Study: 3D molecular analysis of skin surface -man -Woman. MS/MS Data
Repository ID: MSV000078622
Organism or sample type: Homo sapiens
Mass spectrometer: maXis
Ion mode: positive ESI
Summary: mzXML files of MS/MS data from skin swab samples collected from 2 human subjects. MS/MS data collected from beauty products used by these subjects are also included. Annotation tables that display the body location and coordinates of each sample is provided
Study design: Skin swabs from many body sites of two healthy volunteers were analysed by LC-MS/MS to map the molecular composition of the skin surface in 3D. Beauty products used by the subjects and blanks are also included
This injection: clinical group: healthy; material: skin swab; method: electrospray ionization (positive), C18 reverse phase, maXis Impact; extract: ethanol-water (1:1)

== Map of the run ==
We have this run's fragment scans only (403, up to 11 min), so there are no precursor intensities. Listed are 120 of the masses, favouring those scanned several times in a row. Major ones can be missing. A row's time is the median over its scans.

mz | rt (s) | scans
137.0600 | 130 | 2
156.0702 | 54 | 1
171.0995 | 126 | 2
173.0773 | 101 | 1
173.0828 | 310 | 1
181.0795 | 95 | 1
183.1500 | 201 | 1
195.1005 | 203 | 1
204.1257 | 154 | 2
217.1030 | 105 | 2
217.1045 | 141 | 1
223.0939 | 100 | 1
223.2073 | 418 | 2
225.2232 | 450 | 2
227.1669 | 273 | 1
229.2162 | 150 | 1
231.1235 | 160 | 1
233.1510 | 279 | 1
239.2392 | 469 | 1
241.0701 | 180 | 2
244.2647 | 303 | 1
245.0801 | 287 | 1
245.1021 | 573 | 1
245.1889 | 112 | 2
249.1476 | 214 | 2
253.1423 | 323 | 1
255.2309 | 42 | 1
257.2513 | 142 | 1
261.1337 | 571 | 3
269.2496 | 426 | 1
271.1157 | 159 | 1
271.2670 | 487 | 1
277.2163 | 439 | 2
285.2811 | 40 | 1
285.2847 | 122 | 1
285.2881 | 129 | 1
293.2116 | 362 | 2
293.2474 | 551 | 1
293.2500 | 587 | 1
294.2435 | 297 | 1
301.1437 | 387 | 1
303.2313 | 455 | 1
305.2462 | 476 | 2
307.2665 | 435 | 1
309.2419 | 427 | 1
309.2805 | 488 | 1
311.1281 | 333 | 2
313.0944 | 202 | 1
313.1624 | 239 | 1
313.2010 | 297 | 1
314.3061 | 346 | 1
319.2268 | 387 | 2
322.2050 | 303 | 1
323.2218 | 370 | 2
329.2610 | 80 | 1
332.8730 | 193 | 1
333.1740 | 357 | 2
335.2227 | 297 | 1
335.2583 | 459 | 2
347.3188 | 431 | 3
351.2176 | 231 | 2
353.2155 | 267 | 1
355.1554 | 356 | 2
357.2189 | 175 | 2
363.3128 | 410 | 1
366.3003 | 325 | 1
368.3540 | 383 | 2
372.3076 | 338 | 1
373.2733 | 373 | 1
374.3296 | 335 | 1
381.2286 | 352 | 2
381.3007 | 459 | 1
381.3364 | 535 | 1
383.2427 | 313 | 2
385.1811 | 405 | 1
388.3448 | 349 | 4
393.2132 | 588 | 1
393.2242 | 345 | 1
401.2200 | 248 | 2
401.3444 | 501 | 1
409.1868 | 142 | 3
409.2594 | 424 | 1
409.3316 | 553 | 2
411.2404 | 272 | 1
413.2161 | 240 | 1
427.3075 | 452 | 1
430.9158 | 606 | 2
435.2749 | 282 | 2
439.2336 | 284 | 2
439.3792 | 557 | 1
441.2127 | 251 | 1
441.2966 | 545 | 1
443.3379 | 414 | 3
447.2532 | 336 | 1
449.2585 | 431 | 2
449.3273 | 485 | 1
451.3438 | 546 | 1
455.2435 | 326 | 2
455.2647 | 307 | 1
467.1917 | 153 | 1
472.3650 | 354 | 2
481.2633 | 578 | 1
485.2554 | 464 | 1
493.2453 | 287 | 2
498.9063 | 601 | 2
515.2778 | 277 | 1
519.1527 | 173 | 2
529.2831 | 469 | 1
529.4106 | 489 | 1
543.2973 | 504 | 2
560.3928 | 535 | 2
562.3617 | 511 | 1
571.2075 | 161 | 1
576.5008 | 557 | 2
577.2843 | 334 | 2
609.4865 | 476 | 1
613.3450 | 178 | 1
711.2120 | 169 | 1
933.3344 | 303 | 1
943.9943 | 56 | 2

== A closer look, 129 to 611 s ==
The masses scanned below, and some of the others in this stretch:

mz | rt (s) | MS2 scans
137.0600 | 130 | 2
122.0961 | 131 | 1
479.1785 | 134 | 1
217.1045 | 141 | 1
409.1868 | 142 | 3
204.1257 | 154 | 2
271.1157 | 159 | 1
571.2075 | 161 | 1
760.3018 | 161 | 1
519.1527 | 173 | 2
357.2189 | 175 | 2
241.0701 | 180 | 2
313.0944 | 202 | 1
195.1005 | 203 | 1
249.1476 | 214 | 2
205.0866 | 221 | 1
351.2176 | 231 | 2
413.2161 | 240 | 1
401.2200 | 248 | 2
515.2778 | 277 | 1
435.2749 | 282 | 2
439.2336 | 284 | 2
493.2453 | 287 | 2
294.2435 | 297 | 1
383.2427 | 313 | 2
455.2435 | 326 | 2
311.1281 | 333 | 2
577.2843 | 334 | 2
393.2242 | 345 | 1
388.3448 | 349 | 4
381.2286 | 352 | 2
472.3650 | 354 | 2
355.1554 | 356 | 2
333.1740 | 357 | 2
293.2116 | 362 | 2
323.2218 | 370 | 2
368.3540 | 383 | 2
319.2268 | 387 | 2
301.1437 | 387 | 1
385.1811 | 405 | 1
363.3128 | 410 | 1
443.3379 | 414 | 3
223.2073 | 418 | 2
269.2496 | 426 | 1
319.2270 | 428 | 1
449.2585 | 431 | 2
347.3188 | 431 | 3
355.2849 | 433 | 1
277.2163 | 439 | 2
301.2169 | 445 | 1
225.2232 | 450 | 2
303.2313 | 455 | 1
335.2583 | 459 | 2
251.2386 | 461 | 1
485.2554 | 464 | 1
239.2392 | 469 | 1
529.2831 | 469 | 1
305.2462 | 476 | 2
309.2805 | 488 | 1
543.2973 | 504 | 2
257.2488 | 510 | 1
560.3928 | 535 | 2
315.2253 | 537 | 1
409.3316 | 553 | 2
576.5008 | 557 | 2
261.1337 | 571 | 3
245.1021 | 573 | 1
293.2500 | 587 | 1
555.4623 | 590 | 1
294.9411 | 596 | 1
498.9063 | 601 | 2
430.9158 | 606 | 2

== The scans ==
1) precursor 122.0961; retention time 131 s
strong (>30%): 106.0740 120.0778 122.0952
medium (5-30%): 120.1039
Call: Ion formula probably C8H12N+.

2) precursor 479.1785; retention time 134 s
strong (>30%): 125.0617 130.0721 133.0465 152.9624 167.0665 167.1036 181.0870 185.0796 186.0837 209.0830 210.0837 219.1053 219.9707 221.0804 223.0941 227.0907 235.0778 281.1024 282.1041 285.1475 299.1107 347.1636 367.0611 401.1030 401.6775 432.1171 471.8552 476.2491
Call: Ion formula probably C20H31O13+. A better scan would help confirm this. Much of the strong signal is not assigned to this ion.

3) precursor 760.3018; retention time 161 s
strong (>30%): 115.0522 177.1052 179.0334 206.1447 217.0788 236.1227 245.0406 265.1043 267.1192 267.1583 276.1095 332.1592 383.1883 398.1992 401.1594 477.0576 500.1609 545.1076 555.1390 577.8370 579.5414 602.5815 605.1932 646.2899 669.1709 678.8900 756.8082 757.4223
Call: Ion formula probably C34H50NO18+. (p = 0.55).
Peaks:
m/z 179.0334 C9H7O4+
m/z 267.1192 C21H15+
m/z 267.1583 C15H23O4+
m/z 276.1095 C11H18NO7+
m/z 401.1594 C22H25O7+
m/z 500.1609 C18H30NO15+
m/z 555.1390 C24H27O15+

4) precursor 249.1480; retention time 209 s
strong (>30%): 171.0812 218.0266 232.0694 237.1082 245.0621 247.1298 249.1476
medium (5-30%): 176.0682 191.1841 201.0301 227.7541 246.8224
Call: Ion formula probably C13H22NaO3+. This ion alone may not settle the call. Much of the strong signal is not assigned to this ion.

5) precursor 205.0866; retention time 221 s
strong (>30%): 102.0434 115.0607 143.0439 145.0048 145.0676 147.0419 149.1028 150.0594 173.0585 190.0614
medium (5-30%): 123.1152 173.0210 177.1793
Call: Ion formula probably C12H13O3+. Much of the strong signal is not assigned to this ion.

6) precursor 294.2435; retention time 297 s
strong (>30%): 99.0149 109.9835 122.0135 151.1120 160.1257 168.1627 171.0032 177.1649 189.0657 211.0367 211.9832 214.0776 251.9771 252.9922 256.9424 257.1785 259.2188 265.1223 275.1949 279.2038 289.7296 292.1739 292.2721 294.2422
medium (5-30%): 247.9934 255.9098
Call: Ion formula probably C16H33NNaO2+. This ion alone may not settle the call. Much of the strong signal is not assigned to this ion.

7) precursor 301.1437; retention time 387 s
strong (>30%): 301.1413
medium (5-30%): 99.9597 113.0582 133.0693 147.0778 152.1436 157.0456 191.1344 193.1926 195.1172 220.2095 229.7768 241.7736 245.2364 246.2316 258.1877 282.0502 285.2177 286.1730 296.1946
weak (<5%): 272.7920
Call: Ion formula probably C16H22NaO4+. This ion alone may not settle the call.

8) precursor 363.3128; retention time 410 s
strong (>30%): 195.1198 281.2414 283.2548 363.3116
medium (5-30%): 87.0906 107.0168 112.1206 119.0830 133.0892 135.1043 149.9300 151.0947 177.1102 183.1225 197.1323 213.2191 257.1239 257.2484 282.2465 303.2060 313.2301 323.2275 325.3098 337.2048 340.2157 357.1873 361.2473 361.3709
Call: Ion formula probably C20H43O5+. A better scan would help confirm this. Much of the strong signal is not assigned to this ion.

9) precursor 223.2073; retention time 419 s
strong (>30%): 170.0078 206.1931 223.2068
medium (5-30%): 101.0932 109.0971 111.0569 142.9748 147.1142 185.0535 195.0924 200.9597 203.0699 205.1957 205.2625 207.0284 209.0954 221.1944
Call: Ion formula probably C15H27O+. A better scan would help confirm this. Much of the strong signal is not assigned to this ion.

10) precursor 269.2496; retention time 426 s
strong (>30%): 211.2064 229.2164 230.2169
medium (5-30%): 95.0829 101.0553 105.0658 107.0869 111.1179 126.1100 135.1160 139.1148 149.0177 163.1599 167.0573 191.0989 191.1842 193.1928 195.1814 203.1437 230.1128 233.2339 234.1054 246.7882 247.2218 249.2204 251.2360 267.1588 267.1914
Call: Ion formula probably C17H33O2+. Much of the strong signal is not assigned to this ion.

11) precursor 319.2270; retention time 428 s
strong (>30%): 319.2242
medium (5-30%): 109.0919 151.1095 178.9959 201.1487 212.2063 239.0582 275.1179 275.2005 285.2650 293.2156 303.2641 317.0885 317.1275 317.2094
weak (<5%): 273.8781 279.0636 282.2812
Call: Ion formula probably C20H31O3+. This ion alone may not settle the call.

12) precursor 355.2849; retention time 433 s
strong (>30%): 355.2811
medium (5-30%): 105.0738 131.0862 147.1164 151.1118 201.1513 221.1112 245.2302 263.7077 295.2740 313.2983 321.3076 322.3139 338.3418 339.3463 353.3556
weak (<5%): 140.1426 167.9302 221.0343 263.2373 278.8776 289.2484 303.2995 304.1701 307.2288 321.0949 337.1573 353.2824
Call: Ion formula probably C21H39O4+.

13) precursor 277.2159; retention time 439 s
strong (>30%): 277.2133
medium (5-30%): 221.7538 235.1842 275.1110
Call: Ion formula probably C18H29O2+. This ion alone may not settle the call.

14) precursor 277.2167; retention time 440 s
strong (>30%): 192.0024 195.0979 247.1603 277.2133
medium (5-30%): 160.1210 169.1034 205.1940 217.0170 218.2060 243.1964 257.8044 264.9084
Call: Ion formula probably C18H29O2+. This ion alone may not settle the call. Much of the strong signal is not assigned to this ion.

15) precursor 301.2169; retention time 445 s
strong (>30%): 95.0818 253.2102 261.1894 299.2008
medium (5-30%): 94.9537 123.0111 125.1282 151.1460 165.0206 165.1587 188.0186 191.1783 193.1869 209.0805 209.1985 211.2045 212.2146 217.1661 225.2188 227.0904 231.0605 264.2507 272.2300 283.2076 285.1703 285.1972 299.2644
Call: Ion formula probably C18H30NaO2+. This ion alone may not settle the call. Much of the strong signal is not assigned to this ion.

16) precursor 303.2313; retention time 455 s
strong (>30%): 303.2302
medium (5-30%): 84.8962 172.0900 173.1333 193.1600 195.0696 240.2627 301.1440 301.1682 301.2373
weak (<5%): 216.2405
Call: Ion formula probably C18H32NaO2+. This ion alone may not settle the call. Much of the strong signal is not assigned to this ion.

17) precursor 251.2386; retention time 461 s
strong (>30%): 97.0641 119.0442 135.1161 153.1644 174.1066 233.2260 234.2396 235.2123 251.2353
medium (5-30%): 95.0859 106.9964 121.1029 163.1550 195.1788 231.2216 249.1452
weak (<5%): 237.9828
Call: Ion formula probably C17H31O+.

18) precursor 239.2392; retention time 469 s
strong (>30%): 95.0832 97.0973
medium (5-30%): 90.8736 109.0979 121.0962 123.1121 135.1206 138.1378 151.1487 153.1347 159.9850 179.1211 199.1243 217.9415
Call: Ion formula probably C16H31O+. Much of the strong signal is not assigned to this ion.

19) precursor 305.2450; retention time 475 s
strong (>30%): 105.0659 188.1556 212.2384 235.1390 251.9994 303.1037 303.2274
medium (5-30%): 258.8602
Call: Ion formula C18H34NaO2+; adduct and structure open. This ion alone may not settle the call.

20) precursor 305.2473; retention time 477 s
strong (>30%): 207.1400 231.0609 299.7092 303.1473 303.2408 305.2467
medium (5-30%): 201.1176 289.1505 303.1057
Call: Ion formula probably C18H34NaO2+. This ion alone may not settle the call.

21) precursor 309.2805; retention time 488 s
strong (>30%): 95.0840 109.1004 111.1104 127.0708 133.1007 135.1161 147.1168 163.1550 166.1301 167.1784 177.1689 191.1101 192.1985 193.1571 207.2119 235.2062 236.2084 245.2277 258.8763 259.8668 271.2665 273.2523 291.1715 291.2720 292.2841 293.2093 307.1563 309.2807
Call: Ion formula probably C20H37O2+. Much of the strong signal is not assigned to this ion.

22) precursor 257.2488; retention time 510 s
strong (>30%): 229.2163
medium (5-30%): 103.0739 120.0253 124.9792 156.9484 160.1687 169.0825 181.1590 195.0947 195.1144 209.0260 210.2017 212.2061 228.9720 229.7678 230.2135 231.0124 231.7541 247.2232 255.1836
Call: [M+H]+ of C16H32O2; a weak lead is Ethyl myristate, CCCCCCCCCCCCCC(=O)OCC or something close to it. Much of the strong signal is not assigned to this ion.

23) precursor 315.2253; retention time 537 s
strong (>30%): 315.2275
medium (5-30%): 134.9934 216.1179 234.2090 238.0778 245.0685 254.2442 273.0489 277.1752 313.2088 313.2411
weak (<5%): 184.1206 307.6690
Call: Ion formula probably C14H32N2NaO4+. This ion alone may not settle the call.

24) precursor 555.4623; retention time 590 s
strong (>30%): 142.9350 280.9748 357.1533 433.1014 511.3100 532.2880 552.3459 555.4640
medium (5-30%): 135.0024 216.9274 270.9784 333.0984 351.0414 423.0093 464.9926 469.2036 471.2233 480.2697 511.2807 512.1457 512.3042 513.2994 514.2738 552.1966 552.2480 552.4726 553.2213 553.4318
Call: Ion formula probably C33H63O6+. Much of the strong signal is not assigned to this ion.

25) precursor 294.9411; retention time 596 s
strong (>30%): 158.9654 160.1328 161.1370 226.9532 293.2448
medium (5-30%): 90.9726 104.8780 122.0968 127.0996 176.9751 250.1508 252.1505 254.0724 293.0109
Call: Likely salt cluster ion. A better scan would help confirm this. (p = 0.69)

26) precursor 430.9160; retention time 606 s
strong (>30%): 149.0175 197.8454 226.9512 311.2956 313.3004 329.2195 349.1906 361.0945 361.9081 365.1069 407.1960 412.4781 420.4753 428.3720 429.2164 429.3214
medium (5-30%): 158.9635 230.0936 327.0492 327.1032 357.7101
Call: Likely salt cluster ion. A better scan would help confirm this. (p = 0.54)

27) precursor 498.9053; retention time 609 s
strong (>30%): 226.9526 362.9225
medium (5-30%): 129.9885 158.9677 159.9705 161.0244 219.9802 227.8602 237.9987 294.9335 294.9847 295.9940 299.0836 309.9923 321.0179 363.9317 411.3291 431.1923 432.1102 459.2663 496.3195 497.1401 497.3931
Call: Likely salt cluster ion. A better scan would help confirm this. (p = 0.66)

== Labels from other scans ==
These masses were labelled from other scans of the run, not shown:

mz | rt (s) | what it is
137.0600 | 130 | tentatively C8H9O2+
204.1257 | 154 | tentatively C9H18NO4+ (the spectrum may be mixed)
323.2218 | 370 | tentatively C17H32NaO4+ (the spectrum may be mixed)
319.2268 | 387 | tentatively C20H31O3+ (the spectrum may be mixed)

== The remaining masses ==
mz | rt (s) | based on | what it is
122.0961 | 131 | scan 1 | tentatively C8H12N+
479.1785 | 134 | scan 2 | tentatively C20H31O13+ (the spectrum may be mixed)
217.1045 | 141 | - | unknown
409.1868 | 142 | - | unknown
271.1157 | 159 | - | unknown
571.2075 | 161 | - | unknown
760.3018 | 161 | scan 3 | tentatively C34H50NO18+
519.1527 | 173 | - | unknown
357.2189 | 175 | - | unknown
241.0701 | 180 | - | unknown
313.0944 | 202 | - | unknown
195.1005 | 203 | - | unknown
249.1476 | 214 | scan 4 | tentatively C13H22NaO3+ (the spectrum may be mixed)
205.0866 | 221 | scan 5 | tentatively C12H13O3+ (the spectrum may be mixed)
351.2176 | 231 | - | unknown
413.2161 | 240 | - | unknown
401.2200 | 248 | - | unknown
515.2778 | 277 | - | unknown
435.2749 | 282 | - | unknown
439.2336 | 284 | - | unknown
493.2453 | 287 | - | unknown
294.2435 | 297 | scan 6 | tentatively C16H33NNaO2+ (the spectrum may be mixed)
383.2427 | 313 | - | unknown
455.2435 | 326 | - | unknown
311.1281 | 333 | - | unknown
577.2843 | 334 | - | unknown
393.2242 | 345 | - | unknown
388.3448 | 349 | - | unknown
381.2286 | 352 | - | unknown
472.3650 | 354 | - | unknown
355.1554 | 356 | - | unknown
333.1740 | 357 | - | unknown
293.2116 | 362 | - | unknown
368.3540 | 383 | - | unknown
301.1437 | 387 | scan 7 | tentatively C16H22NaO4+
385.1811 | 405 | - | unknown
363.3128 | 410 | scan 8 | tentatively C20H43O5+ (the spectrum may be mixed)
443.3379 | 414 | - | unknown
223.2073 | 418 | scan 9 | tentatively C15H27O+ (the spectrum may be mixed)
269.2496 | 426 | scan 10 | tentatively C17H33O2+ (the spectrum may be mixed)
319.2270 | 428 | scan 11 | tentatively C20H31O3+
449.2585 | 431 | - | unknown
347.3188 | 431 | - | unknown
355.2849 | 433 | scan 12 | tentatively C21H39O4+
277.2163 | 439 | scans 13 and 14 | tentatively C18H29O2+
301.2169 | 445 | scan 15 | tentatively C18H30NaO2+ (the spectrum may be mixed)
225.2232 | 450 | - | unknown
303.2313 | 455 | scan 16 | tentatively C18H32NaO2+ (the spectrum may be mixed)
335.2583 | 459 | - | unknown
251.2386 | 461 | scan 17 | tentatively C17H31O+
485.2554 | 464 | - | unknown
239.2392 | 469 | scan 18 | tentatively C16H31O+ (the spectrum may be mixed)
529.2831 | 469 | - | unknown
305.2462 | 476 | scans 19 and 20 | probably C18H34NaO2+
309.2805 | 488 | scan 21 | tentatively C20H37O2+ (the spectrum may be mixed)
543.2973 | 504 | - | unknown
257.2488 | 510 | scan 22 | tentatively Ethyl myristate or an isomer, C16H32O2 [M+H]+ (the spectrum may be mixed)
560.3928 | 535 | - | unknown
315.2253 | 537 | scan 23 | tentatively C14H32N2NaO4+
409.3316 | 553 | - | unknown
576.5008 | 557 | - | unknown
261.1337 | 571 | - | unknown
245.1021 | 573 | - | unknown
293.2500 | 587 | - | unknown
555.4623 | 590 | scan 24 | tentatively C33H63O6+ (the spectrum may be mixed)
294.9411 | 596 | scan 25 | probably a salt cluster ion
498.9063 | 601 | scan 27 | probably a salt cluster ion
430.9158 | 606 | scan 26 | probably a salt cluster ion